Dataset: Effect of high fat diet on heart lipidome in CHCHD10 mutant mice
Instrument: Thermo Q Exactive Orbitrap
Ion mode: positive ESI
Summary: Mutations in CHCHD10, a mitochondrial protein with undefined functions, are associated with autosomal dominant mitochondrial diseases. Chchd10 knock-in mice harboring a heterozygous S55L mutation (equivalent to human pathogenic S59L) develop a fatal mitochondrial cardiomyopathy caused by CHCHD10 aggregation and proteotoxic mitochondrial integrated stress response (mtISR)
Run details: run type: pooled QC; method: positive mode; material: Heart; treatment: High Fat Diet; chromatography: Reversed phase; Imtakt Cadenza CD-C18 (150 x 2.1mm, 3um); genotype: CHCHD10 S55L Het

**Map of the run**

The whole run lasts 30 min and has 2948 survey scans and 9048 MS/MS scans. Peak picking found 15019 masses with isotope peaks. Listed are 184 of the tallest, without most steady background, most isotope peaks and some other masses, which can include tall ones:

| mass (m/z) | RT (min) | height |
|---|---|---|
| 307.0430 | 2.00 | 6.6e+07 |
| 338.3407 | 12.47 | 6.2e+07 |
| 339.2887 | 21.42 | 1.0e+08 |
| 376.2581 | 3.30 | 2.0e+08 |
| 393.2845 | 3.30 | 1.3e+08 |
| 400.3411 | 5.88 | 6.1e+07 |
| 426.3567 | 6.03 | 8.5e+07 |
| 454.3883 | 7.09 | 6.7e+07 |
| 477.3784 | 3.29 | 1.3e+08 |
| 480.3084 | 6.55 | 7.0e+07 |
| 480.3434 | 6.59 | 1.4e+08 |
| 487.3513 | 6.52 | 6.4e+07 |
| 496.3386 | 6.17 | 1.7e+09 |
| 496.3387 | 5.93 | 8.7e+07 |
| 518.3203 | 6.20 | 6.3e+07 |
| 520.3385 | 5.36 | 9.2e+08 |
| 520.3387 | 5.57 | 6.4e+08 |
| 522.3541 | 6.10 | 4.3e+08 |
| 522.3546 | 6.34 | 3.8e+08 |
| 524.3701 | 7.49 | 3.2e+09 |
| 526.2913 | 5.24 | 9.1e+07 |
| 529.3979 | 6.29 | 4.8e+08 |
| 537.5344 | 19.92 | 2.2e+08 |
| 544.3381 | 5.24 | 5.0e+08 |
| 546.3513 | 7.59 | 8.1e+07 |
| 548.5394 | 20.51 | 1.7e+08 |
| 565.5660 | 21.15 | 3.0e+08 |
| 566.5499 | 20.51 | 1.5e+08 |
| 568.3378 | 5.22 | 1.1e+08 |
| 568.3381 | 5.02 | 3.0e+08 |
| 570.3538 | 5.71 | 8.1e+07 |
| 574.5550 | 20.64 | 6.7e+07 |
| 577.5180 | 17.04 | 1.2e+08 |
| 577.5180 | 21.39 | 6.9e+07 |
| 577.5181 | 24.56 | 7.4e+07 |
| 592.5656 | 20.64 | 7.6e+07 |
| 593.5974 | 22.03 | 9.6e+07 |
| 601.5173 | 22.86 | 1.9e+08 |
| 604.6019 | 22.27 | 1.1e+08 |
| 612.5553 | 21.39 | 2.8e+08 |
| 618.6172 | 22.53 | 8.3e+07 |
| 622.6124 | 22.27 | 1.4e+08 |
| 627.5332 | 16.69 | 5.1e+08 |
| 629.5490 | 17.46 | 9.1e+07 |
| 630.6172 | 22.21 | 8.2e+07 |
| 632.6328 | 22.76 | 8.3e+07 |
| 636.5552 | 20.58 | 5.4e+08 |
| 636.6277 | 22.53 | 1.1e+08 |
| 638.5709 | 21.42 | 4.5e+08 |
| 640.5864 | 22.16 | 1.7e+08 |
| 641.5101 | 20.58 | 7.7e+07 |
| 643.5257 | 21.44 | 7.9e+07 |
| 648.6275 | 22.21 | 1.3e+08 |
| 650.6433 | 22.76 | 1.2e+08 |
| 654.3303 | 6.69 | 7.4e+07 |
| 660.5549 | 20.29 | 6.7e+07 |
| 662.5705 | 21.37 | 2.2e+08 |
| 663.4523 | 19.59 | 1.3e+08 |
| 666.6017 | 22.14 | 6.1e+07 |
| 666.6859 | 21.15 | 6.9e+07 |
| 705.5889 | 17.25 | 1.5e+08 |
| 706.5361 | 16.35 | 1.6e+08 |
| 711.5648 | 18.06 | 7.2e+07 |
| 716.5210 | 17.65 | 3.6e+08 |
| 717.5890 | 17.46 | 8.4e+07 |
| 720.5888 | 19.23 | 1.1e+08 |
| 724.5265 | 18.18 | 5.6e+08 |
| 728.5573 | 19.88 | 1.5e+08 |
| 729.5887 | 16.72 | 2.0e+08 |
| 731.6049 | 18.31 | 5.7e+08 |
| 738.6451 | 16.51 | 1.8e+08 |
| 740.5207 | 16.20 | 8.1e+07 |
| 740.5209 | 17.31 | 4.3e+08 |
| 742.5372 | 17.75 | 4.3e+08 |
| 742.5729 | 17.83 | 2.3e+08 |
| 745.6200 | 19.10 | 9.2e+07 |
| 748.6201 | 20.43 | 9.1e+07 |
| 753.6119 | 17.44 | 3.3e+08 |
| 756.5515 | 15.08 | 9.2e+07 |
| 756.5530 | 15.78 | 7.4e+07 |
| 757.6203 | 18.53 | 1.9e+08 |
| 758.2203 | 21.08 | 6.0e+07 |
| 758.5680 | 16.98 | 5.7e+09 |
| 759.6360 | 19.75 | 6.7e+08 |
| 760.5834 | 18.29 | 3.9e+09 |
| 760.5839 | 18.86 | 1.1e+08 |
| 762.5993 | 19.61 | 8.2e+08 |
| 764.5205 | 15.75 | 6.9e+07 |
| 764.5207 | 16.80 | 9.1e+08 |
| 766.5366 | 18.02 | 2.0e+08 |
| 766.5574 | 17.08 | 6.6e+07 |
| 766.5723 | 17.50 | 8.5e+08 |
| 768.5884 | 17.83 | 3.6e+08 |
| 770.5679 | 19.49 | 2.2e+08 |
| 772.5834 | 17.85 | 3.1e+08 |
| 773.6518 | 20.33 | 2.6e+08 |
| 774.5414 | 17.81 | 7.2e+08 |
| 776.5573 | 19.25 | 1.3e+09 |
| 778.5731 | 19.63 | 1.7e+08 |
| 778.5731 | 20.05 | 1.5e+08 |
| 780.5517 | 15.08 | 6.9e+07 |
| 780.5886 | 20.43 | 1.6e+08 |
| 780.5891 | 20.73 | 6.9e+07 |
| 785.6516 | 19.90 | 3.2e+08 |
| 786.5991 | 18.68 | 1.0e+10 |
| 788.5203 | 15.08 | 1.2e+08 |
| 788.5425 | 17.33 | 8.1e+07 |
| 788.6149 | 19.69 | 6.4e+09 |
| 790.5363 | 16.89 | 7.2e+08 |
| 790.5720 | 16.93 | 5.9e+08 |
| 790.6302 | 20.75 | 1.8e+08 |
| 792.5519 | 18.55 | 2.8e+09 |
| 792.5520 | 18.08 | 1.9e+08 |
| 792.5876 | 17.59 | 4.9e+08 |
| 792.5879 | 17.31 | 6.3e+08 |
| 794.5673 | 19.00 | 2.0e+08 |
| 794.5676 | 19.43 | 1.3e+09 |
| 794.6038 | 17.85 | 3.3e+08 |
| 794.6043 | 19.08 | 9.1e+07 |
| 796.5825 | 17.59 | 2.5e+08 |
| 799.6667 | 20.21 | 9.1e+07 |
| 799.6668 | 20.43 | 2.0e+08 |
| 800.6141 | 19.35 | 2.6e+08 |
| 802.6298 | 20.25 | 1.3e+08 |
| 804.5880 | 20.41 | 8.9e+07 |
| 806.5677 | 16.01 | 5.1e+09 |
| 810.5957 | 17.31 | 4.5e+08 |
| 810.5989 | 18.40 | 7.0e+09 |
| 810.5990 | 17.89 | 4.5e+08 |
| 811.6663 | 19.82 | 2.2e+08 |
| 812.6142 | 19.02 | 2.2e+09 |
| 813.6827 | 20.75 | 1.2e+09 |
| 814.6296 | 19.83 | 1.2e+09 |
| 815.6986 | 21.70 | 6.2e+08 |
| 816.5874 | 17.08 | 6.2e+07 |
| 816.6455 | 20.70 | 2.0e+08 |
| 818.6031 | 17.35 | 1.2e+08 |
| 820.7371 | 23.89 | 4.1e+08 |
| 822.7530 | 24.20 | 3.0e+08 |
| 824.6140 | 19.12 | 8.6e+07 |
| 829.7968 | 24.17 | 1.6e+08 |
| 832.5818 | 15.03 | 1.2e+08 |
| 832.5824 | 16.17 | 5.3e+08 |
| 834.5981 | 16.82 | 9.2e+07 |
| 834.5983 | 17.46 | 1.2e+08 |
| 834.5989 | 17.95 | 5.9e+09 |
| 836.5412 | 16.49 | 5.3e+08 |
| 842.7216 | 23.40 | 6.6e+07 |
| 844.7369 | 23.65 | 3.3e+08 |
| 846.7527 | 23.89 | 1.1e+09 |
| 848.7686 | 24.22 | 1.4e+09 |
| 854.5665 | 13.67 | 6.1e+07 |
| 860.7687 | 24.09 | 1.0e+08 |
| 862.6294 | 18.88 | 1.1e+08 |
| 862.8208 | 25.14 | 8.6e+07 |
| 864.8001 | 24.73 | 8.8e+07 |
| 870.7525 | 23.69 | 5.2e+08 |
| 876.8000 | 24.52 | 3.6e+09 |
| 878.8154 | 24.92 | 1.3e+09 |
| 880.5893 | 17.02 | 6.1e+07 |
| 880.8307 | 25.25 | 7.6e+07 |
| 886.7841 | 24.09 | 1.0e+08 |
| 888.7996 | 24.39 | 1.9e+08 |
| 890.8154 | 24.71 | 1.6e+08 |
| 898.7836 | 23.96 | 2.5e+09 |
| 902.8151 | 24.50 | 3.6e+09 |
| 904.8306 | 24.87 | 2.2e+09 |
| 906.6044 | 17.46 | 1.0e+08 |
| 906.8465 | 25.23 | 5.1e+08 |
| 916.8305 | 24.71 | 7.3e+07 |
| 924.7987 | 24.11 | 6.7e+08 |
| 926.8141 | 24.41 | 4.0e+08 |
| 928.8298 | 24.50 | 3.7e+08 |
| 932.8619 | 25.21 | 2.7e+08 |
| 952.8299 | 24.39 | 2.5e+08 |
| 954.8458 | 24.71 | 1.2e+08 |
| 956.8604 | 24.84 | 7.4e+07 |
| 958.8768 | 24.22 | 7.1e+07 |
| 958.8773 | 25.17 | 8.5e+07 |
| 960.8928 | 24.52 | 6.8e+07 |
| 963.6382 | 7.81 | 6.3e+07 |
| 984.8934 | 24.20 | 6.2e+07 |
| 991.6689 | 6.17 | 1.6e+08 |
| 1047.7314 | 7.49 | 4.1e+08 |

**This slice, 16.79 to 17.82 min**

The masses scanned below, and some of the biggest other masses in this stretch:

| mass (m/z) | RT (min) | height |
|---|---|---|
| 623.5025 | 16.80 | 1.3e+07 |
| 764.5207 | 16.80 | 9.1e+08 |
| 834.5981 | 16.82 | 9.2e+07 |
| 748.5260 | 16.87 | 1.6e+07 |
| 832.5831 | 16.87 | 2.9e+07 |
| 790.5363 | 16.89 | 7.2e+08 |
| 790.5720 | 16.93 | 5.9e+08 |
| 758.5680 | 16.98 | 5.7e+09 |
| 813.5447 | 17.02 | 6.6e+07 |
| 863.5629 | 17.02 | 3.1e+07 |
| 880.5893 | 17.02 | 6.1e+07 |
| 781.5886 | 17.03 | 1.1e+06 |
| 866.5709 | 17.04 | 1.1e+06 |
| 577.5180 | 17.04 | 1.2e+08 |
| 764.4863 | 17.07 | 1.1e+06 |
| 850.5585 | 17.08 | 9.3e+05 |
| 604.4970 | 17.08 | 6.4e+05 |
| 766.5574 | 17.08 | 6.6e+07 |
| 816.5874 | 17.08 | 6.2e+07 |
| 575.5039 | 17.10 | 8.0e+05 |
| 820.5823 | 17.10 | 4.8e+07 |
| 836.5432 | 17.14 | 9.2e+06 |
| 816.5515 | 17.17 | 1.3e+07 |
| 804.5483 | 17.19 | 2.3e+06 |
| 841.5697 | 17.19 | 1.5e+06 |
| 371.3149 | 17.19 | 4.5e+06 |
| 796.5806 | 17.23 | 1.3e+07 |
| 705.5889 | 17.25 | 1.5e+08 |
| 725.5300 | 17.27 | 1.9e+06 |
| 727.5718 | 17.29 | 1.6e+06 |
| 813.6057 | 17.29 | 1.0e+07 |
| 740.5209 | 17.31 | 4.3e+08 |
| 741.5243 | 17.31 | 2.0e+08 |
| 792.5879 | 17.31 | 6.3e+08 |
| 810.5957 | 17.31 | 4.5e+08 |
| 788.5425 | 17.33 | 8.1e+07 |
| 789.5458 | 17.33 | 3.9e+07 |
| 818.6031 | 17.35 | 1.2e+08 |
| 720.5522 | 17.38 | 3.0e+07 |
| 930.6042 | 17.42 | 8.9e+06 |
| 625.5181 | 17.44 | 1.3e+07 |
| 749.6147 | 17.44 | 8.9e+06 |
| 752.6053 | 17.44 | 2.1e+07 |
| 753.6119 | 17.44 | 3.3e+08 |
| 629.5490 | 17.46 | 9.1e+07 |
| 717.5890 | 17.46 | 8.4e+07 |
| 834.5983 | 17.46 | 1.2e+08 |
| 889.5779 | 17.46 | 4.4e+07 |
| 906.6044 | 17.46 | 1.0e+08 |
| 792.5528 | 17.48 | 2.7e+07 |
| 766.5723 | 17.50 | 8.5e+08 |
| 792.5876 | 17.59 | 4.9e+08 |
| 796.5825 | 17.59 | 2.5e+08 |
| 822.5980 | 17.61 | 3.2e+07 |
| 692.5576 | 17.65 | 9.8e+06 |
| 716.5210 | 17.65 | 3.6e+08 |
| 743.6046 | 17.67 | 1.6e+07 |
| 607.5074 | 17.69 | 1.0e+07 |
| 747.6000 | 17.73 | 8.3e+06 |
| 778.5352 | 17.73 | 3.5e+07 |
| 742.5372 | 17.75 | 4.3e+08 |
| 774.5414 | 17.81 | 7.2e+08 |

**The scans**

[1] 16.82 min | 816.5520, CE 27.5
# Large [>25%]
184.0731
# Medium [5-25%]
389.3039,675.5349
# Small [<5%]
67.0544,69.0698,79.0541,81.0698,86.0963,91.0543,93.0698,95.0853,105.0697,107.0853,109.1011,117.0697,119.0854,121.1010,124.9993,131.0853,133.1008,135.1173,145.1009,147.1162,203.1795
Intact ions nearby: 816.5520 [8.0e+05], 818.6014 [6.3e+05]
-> Ion formula C47H79NO8P+; adduct and structure open. Confidence 1.00. Likely class: Glycerophospholipids.
Peak assignments:
81.0698 C6H9+
86.0963 C5H12N+
91.0543 C7H7+
119.0854 C9H11+
133.1008 C10H13+
203.1795 C15H23+
389.3039 C25H41O3+
675.5349 C45H71O4+

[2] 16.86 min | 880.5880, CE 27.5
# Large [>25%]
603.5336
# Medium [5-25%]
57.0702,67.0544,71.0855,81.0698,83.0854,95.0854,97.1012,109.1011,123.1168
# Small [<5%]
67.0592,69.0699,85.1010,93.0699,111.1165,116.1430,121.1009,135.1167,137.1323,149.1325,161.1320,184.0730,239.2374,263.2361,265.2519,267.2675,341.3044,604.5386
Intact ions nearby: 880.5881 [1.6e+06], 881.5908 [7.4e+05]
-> Fragments are those of a phosphatidylinositol. Mass fits PI 36:2, C45H83O13P, as [M+NH4]+.
Peak assignments:
57.0702 C4H9+
67.0544 C5H7+
69.0699 C5H9+
71.0855 C5H11+
81.0698 C6H9+
83.0854 C6H11+
85.1010 C6H13+
95.0854 C7H11+
97.1012 C7H13+
109.1011 C8H13+
121.1009 C9H13+
123.1168 C9H15+
263.2361 C18H31O+
265.2519 C18H33O+
603.5336 C39H71O4+

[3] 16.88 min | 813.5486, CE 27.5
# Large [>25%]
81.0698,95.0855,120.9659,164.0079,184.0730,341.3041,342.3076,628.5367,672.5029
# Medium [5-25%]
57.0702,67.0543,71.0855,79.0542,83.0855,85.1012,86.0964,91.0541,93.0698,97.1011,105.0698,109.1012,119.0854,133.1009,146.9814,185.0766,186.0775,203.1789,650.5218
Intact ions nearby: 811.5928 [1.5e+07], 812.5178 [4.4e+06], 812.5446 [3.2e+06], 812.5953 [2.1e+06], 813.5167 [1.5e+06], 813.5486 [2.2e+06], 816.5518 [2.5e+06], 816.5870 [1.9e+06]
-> Low-mass fragments fit 133.1009 C10H13+, 119.0854 C9H11+, 109.1012 C8H13+, 105.0698 C8H9+, 97.1011 C7H13+, 95.0855 C7H11+, 93.0698 C7H9+, 91.0541 C7H7+, 86.0964 C5H12N+, 85.1012 C6H13+, 83.0855 C6H11+, 81.0698 C6H9+, 79.0542 C6H7+, 71.0855 C5H11+, 67.0543 C5H7+, 57.0702 C4H9+. Possible markers: 91.0541 (benzyl or tropylium). Formula: undetermined. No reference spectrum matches.

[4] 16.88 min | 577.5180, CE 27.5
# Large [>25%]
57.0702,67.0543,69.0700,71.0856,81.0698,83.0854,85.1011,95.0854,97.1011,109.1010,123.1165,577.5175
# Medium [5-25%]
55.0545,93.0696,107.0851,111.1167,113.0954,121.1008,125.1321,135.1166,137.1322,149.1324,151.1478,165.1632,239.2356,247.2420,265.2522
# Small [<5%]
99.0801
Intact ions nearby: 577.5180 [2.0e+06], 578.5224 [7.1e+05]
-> Ion formula C37H69O4+; adduct and structure open. Confidence 1.00.
Peak assignments:
55.0545 C4H7+
57.0702 C4H9+
67.0543 C5H7+
69.0700 C5H9+
71.0856 C5H11+
81.0698 C6H9+
83.0854 C6H11+
85.1011 C6H13+
93.0696 C7H9+
95.0854 C7H11+
97.1011 C7H13+
107.0851 C8H11+
109.1010 C8H13+
111.1167 C8H15+
113.0954 C7H13O+
121.1008 C9H13+
123.1165 C9H15+
125.1321 C9H17+
135.1166 C10H15+
137.1322 C10H17+
149.1324 C11H17+
151.1478 C11H19+
165.1632 C12H21+
247.2420 C18H31+
265.2522 C18H33O+
577.5175 C37H69O4+ (precursor)

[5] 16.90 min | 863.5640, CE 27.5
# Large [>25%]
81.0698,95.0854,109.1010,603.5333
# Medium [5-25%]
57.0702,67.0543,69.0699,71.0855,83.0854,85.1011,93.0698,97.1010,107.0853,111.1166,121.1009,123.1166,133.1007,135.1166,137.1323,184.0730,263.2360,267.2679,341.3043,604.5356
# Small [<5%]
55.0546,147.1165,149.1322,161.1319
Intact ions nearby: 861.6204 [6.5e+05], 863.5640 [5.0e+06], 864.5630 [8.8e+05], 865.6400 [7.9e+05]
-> Appears at about the same time as scan 2, and the two masses fit one molecule, C45H83O13P, as [M+NH4]+ there and [M+H]+ here. The ion is then C45H84O13P+.
Peak assignments:
55.0546 C4H7+
57.0702 C4H9+
67.0543 C5H7+
69.0699 C5H9+
71.0855 C5H11+
81.0698 C6H9+
83.0854 C6H11+
85.1011 C6H13+
93.0698 C7H9+
95.0854 C7H11+
97.1010 C7H13+
107.0853 C8H11+
109.1010 C8H13+
111.1166 C8H15+
121.1009 C9H13+
123.1166 C9H15+
133.1007 C10H13+
135.1166 C10H15+
137.1323 C10H17+
147.1165 C11H15+
149.1322 C11H17+
161.1319 C12H17+
263.2360 C18H31O+
267.2679 C18H35O+
341.3043 C21H41O3+
603.5333 C39H71O4+

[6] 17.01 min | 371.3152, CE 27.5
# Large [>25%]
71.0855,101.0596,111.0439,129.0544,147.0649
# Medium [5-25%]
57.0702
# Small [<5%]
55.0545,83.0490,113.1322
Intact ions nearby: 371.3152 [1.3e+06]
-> C22H42O4, seen as [M+H]+. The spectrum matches Di(2-ethylhexyl) adipate, CCCCC(CC)COC(=O)CCCCC(=O)OCC(CC)CCCC (MSI level 2).
Peak assignments:
55.0545 C4H7+
57.0702 C4H9+ (*CCCC)
71.0855 C5H11+
101.0596 C5H9O2+
111.0439 C6H7O2+
129.0544 C6H9O3+
147.0649 C6H11O4+

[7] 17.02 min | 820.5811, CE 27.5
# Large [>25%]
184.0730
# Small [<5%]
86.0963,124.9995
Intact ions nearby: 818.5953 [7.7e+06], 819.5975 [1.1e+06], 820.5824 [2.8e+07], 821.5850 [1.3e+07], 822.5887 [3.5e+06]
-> Ion C47H83NO8P+, likely [M+H]+ of C47H82NO8P; structure open. Confidence 0.96. Likely class: Glycerophospholipids.
Peak assignments:
86.0963 C5H12N+

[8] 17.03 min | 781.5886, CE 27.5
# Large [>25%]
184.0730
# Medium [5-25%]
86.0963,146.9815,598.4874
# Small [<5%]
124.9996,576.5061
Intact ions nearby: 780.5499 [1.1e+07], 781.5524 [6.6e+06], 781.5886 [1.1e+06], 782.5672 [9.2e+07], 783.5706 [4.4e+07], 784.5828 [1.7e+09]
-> Best ion formula, uncertain: C45H83NO7P+. The spectrum may be mixed.

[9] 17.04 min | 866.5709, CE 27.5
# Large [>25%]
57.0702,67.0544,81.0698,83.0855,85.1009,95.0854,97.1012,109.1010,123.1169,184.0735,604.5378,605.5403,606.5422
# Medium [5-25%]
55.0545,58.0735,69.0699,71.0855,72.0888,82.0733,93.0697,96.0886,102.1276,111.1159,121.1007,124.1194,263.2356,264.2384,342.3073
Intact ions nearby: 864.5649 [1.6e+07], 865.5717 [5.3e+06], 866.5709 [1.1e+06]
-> Low-mass fragments fit 123.1169 C9H15+, 121.1007 C9H13+, 109.1010 C8H13+, 102.1276 C6H16N+, 97.1012 C7H13+, 95.0854 C7H11+, 93.0697 C7H9+, 85.1009 C6H13+, 83.0855 C6H11+, 81.0698 C6H9+, 71.0855 C5H11+, 69.0699 C5H9+, 67.0544 C5H7+, 57.0702 C4H9+, 55.0545 C4H7+. Formula: undetermined. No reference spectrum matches.

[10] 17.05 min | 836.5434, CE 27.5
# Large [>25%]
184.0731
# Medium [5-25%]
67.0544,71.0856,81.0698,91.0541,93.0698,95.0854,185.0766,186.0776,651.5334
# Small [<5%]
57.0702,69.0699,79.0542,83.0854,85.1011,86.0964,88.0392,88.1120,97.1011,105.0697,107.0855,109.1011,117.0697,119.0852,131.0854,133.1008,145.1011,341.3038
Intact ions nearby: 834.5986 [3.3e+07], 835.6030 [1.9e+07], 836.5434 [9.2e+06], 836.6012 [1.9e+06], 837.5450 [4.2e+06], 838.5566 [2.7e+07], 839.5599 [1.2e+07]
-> Ion C46H79NO10P+, likely [M+H]+ of C46H78NO10P; structure open. Confidence 0.97. Likely class: Glycerophospholipids.
Peak assignments:
57.0702 C4H9+
67.0544 C5H7+
71.0856 C5H11+
79.0542 C6H7+
81.0698 C6H9+
85.1011 C6H13+
86.0964 C5H12N+
88.1120 C5H14N+
91.0541 C7H7+
93.0698 C7H9+
95.0854 C7H11+
105.0697 C8H9+
109.1011 C8H13+
119.0852 C9H11+
341.3038 C21H41O3+

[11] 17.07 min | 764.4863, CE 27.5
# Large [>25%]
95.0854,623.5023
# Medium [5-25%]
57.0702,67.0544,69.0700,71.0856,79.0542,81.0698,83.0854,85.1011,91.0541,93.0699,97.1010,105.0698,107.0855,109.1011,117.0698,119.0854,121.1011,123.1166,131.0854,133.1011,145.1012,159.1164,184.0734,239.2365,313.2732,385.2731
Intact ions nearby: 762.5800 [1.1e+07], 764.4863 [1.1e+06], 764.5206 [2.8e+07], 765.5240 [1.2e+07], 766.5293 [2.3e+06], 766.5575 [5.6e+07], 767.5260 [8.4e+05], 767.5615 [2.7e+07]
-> Low-mass fragments fit 159.1164 C12H15+, 145.1012 C11H13+, 133.1011 C10H13+, 131.0854 C10H11+, 123.1166 C9H15+, 121.1011 C9H13+, 119.0854 C9H11+, 117.0698 C9H9+, 109.1011 C8H13+, 107.0855 C8H11+, 105.0698 C8H9+, 97.1010 C7H13+, 95.0854 C7H11+, 93.0699 C7H9+, 91.0541 C7H7+, 85.1011 C6H13+, 83.0854 C6H11+, 81.0698 C6H9+, 79.0542 C6H7+, 71.0856 C5H11+, 69.0700 C5H9+, 67.0544 C5H7+, 57.0702 C4H9+. Possible markers: 91.0541 (benzyl or tropylium). Formula: undetermined. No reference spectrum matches. The spectrum may be mixed.

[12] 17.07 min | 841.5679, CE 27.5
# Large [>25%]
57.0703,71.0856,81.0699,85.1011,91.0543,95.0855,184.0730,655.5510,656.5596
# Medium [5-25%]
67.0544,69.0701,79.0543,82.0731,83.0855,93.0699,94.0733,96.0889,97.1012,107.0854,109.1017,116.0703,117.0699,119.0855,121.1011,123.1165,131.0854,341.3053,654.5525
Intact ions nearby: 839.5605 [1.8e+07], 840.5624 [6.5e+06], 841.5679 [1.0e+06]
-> Low-mass fragments fit 131.0854 C10H11+, 123.1165 C9H15+, 121.1011 C9H13+, 119.0855 C9H11+, 117.0699 C9H9+, 116.0703 C5H10NO2+, 107.0854 C8H11+, 97.1012 C7H13+, 95.0855 C7H11+, 93.0699 C7H9+, 91.0543 C7H7+, 85.1011 C6H13+, 83.0855 C6H11+, 81.0699 C6H9+, 79.0543 C6H7+, 71.0856 C5H11+, 69.0701 C5H9+, 67.0544 C5H7+, 57.0703 C4H9+. Possible markers: 91.0543 (benzyl or tropylium). Formula: undetermined. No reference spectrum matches.

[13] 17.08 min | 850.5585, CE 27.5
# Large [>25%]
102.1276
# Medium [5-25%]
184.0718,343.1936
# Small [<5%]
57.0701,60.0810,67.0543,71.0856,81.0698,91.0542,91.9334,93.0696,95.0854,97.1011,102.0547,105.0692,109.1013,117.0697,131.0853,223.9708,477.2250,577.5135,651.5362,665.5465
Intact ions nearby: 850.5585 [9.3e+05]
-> Ion C47H81NO10P+, likely [M+H]+ of C47H80NO10P; structure open. Confidence 0.92.
Peak assignments:
102.1276 C6H16N+

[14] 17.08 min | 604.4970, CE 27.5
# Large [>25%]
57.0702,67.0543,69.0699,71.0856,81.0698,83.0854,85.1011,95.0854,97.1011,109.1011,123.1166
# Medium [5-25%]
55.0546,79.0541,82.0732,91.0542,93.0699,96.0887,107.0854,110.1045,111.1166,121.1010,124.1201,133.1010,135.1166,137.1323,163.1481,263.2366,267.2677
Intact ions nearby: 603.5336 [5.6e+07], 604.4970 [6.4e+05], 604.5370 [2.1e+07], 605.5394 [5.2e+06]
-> Low-mass fragments fit 163.1481 C12H19+, 137.1323 C10H17+, 135.1166 C10H15+, 133.1010 C10H13+, 123.1166 C9H15+, 121.1010 C9H13+, 111.1166 C8H15+, 109.1011 C8H13+, 107.0854 C8H11+, 97.1011 C7H13+, 95.0854 C7H11+, 93.0699 C7H9+, 91.0542 C7H7+, 85.1011 C6H13+, 83.0854 C6H11+, 81.0698 C6H9+, 79.0541 C6H7+, 71.0856 C5H11+, 69.0699 C5H9+, 67.0543 C5H7+, 57.0702 C4H9+, 55.0546 C4H7+. Tentative formulas, best first: C34H70NO5S+ 0.45. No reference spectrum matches. The spectrum may be mixed.

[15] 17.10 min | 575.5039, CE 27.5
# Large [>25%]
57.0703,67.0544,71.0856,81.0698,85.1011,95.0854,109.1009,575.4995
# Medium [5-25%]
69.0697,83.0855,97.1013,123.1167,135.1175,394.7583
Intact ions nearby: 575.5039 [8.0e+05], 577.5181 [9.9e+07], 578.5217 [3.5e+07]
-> Ion C37H67O4+, likely [M+H-H2O]+ of C37H68O5; structure open. Confidence 0.81.
Peak assignments:
57.0703 C4H9+
67.0544 C5H7+
69.0697 C5H9+
71.0856 C5H11+
81.0698 C6H9+
83.0855 C6H11+
85.1011 C6H13+
95.0854 C7H11+
97.1013 C7H13+
109.1009 C8H13+
123.1167 C9H15+
135.1175 C10H15+
575.4995 C37H67O4+ (precursor)

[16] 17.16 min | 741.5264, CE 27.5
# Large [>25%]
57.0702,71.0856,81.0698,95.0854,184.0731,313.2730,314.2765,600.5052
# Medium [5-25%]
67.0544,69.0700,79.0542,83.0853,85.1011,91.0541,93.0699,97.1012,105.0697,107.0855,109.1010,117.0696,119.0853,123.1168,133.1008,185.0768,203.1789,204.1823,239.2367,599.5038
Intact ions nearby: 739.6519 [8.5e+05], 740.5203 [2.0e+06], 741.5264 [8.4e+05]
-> Ion formula C41H75NO8P+; adduct and structure open. What was isolated is the M+1 isotope of that ion. Confidence 0.93.

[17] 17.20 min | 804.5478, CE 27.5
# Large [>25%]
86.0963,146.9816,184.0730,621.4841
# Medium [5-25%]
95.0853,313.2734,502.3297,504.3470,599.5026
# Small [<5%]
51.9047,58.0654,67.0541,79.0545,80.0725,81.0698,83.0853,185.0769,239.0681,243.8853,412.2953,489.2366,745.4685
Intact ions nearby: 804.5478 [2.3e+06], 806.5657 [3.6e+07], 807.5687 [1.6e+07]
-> Best ion formula, uncertain: C44H80NNaO8P+. Confidence 0.88. Likely class: Glycerophospholipids.
Peak assignments:
58.0654 C3H8N+
86.0963 C5H12N+
95.0853 C7H11+
146.9816 C2H5NaO4P+
313.2734 C19H37O3+
502.3297 C26H49NO6P+
599.5026 C39H67O4+

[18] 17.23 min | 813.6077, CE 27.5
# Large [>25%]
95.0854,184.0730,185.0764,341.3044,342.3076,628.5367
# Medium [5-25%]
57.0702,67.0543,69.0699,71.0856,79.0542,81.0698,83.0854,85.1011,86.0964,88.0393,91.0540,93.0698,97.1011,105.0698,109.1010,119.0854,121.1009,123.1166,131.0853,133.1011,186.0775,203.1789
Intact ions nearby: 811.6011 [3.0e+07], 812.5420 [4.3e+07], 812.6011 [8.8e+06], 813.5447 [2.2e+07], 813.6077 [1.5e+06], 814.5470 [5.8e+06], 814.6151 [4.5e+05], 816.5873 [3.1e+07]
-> Best ion formula, uncertain: C45H86N2O8P+. This ion alone may not settle the call. Confidence 0.79. The spectrum may be mixed.
Peak assignments:
57.0702 C4H9+
67.0543 C5H7+
69.0699 C5H9+
71.0856 C5H11+
79.0542 C6H7+
81.0698 C6H9+
83.0854 C6H11+
85.1011 C6H13+
86.0964 C5H12N+
88.0393 C3H6NO2+
91.0540 C7H7+
93.0698 C7H9+
95.0854 C7H11+
97.1011 C7H13+
105.0698 C8H9+
109.1010 C8H13+
119.0854 C9H11+
121.1009 C9H13+
123.1166 C9H15+
131.0853 C10H11+
133.1011 C10H13+
203.1789 C15H23+
341.3044 C21H41O3+

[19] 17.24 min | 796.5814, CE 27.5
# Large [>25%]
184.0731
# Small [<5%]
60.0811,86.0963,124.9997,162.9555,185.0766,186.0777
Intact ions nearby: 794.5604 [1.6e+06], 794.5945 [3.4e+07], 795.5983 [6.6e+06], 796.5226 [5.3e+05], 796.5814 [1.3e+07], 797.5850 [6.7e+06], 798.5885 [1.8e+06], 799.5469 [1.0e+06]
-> Best ion formula, uncertain: C45H83NO8P+. Confidence 0.88.
Peak assignments:
86.0963 C5H12N+

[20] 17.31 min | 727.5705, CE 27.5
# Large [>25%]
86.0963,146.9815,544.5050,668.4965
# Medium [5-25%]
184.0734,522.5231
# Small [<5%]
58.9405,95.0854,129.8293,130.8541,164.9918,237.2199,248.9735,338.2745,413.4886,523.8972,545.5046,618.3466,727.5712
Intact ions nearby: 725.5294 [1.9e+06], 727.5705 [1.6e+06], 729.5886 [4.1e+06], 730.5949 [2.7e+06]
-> Ion C39H81N2NaO6P+, likely [M+Na]+ of C39H81N2O6P; structure open. Confidence 0.90.
Peak assignments:
86.0963 C5H12N+
146.9815 C2H5NaO4P+
522.5231 C34H68NO2+
544.5050 C34H67NNaO2+
668.4965 C36H72NNaO6P+ (C3H9N lost)
727.5712 C39H81N2NaO6P+ (precursor)

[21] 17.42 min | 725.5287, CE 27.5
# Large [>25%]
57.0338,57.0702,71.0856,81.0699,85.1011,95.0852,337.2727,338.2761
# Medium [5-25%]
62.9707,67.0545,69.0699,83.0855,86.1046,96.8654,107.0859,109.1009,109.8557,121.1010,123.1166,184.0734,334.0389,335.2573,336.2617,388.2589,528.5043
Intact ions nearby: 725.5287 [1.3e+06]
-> Best ion formula, uncertain: C41H75NO7P+. What was isolated is the M+1 isotope of that ion. Confidence 0.80.

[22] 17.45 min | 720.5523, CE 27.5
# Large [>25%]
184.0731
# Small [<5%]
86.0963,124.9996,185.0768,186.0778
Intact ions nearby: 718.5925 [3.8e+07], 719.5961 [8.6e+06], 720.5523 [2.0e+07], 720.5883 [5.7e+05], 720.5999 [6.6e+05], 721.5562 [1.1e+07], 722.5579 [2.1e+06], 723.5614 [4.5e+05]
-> Fragments are those of a phosphatidylcholine. Mass fits PC 31:0, C39H78NO8P, as [M+H]+.

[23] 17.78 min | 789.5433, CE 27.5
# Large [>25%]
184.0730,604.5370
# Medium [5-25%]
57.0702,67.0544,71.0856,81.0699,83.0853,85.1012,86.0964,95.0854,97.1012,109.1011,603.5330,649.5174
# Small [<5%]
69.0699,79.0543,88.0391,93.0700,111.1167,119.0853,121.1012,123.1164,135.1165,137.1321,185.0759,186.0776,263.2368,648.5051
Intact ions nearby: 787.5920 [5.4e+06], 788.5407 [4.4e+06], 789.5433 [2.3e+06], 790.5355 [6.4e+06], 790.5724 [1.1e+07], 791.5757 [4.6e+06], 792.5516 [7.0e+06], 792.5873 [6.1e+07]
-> Likely the lipid PS 36:2 (C42H78NO10P, [M+H]+). What was isolated is the M+1 isotope of that ion. Confidence 0.84.

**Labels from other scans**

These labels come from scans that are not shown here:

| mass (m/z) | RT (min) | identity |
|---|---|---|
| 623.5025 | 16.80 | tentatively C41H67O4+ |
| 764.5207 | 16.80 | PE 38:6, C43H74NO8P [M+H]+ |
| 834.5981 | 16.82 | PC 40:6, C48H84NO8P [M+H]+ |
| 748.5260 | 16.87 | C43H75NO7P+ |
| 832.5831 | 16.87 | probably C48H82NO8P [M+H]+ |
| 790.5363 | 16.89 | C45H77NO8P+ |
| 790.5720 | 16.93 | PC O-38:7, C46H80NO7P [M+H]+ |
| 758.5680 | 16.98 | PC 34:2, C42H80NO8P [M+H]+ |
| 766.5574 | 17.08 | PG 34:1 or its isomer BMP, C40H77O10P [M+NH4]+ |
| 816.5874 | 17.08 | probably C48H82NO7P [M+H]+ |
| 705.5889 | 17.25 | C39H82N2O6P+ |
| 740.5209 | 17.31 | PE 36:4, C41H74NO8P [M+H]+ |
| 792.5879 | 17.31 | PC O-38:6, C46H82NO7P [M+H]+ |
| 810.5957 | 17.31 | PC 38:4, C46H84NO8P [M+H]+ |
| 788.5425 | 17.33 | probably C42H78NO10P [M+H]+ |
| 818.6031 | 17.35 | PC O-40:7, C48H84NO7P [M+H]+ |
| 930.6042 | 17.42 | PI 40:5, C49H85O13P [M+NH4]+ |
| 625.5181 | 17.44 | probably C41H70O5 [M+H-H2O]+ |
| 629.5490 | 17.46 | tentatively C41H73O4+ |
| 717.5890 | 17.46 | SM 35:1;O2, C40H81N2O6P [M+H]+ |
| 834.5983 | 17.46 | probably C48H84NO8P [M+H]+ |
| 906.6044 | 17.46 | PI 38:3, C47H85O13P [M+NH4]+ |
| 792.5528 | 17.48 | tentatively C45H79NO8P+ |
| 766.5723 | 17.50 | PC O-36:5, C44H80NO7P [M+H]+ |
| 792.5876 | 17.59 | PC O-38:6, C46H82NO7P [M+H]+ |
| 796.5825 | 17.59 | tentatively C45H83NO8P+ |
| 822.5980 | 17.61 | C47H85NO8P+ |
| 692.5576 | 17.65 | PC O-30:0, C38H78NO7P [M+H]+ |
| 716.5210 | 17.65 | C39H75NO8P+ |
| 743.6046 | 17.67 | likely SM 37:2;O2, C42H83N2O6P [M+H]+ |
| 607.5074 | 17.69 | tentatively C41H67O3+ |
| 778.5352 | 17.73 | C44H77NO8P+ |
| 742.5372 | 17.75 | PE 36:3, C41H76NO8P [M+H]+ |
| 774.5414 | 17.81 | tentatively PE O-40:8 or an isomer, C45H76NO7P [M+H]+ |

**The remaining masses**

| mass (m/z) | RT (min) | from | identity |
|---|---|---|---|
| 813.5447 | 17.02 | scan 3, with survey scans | probably an isotope peak of 812.5416 |
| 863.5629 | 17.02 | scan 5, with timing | probably [M+H]+ of the molecule that gives 880.5893 (PI 36:2) |
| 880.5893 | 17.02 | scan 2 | PI 36:2, C45H83O13P [M+NH4]+ |
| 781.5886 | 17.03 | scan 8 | perhaps an isotope peak of C45H83NO7P+ |
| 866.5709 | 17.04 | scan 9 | no label |
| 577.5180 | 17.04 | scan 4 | C37H69O4+ |
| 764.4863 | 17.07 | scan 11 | no label |
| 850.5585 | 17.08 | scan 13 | probably C47H80NO10P [M+H]+ |
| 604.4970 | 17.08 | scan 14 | no label |
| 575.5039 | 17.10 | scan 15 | probably C37H68O5 [M+H-H2O]+ |
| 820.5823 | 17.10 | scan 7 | probably C47H82NO8P [M+H]+ |
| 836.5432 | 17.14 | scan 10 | probably C46H78NO10P [M+H]+ |
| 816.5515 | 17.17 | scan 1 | C47H79NO8P+ |
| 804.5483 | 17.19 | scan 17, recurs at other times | tentatively C44H80NNaO8P+ (perhaps background, or a peak's tail) |
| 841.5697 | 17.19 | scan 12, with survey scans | probably an isotope peak of 838.5568 |
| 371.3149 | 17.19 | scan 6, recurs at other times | putatively Di(2-ethylhexyl) adipate, C22H42O4 [M+H]+, usually a lab contaminant (perhaps background, or a peak's tail) |
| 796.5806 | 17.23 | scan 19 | tentatively C45H83NO8P+ |
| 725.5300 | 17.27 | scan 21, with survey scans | probably an isotope peak of 724.5270 |
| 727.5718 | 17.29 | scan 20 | probably C39H81N2O6P [M+Na]+ |
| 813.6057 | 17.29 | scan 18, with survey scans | probably an isotope peak of 810.5957, and not the ion that its scan alone suggests |
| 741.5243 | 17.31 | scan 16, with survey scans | probably an isotope peak of 740.5209 |
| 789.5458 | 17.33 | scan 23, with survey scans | probably an isotope peak of 788.5425 |
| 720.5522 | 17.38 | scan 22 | PC 31:0, C39H78NO8P [M+H]+ |
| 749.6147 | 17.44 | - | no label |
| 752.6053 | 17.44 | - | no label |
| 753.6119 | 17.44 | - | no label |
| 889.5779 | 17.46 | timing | probably [M+H]+ of the molecule that gives 906.6044 (PI 38:3) |
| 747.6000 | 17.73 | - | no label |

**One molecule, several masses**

- At 17.02 min, 2 masses probably come from one molecule, PI 36:2 (C45H83O13P): 880.5893 [M+NH4]+ and 863.5629 [M+H]+.
- At 17.46 min, 2 masses probably come from one molecule, PI 38:3 (C47H85O13P): 906.6044 [M+NH4]+ and 889.5779 [M+H]+.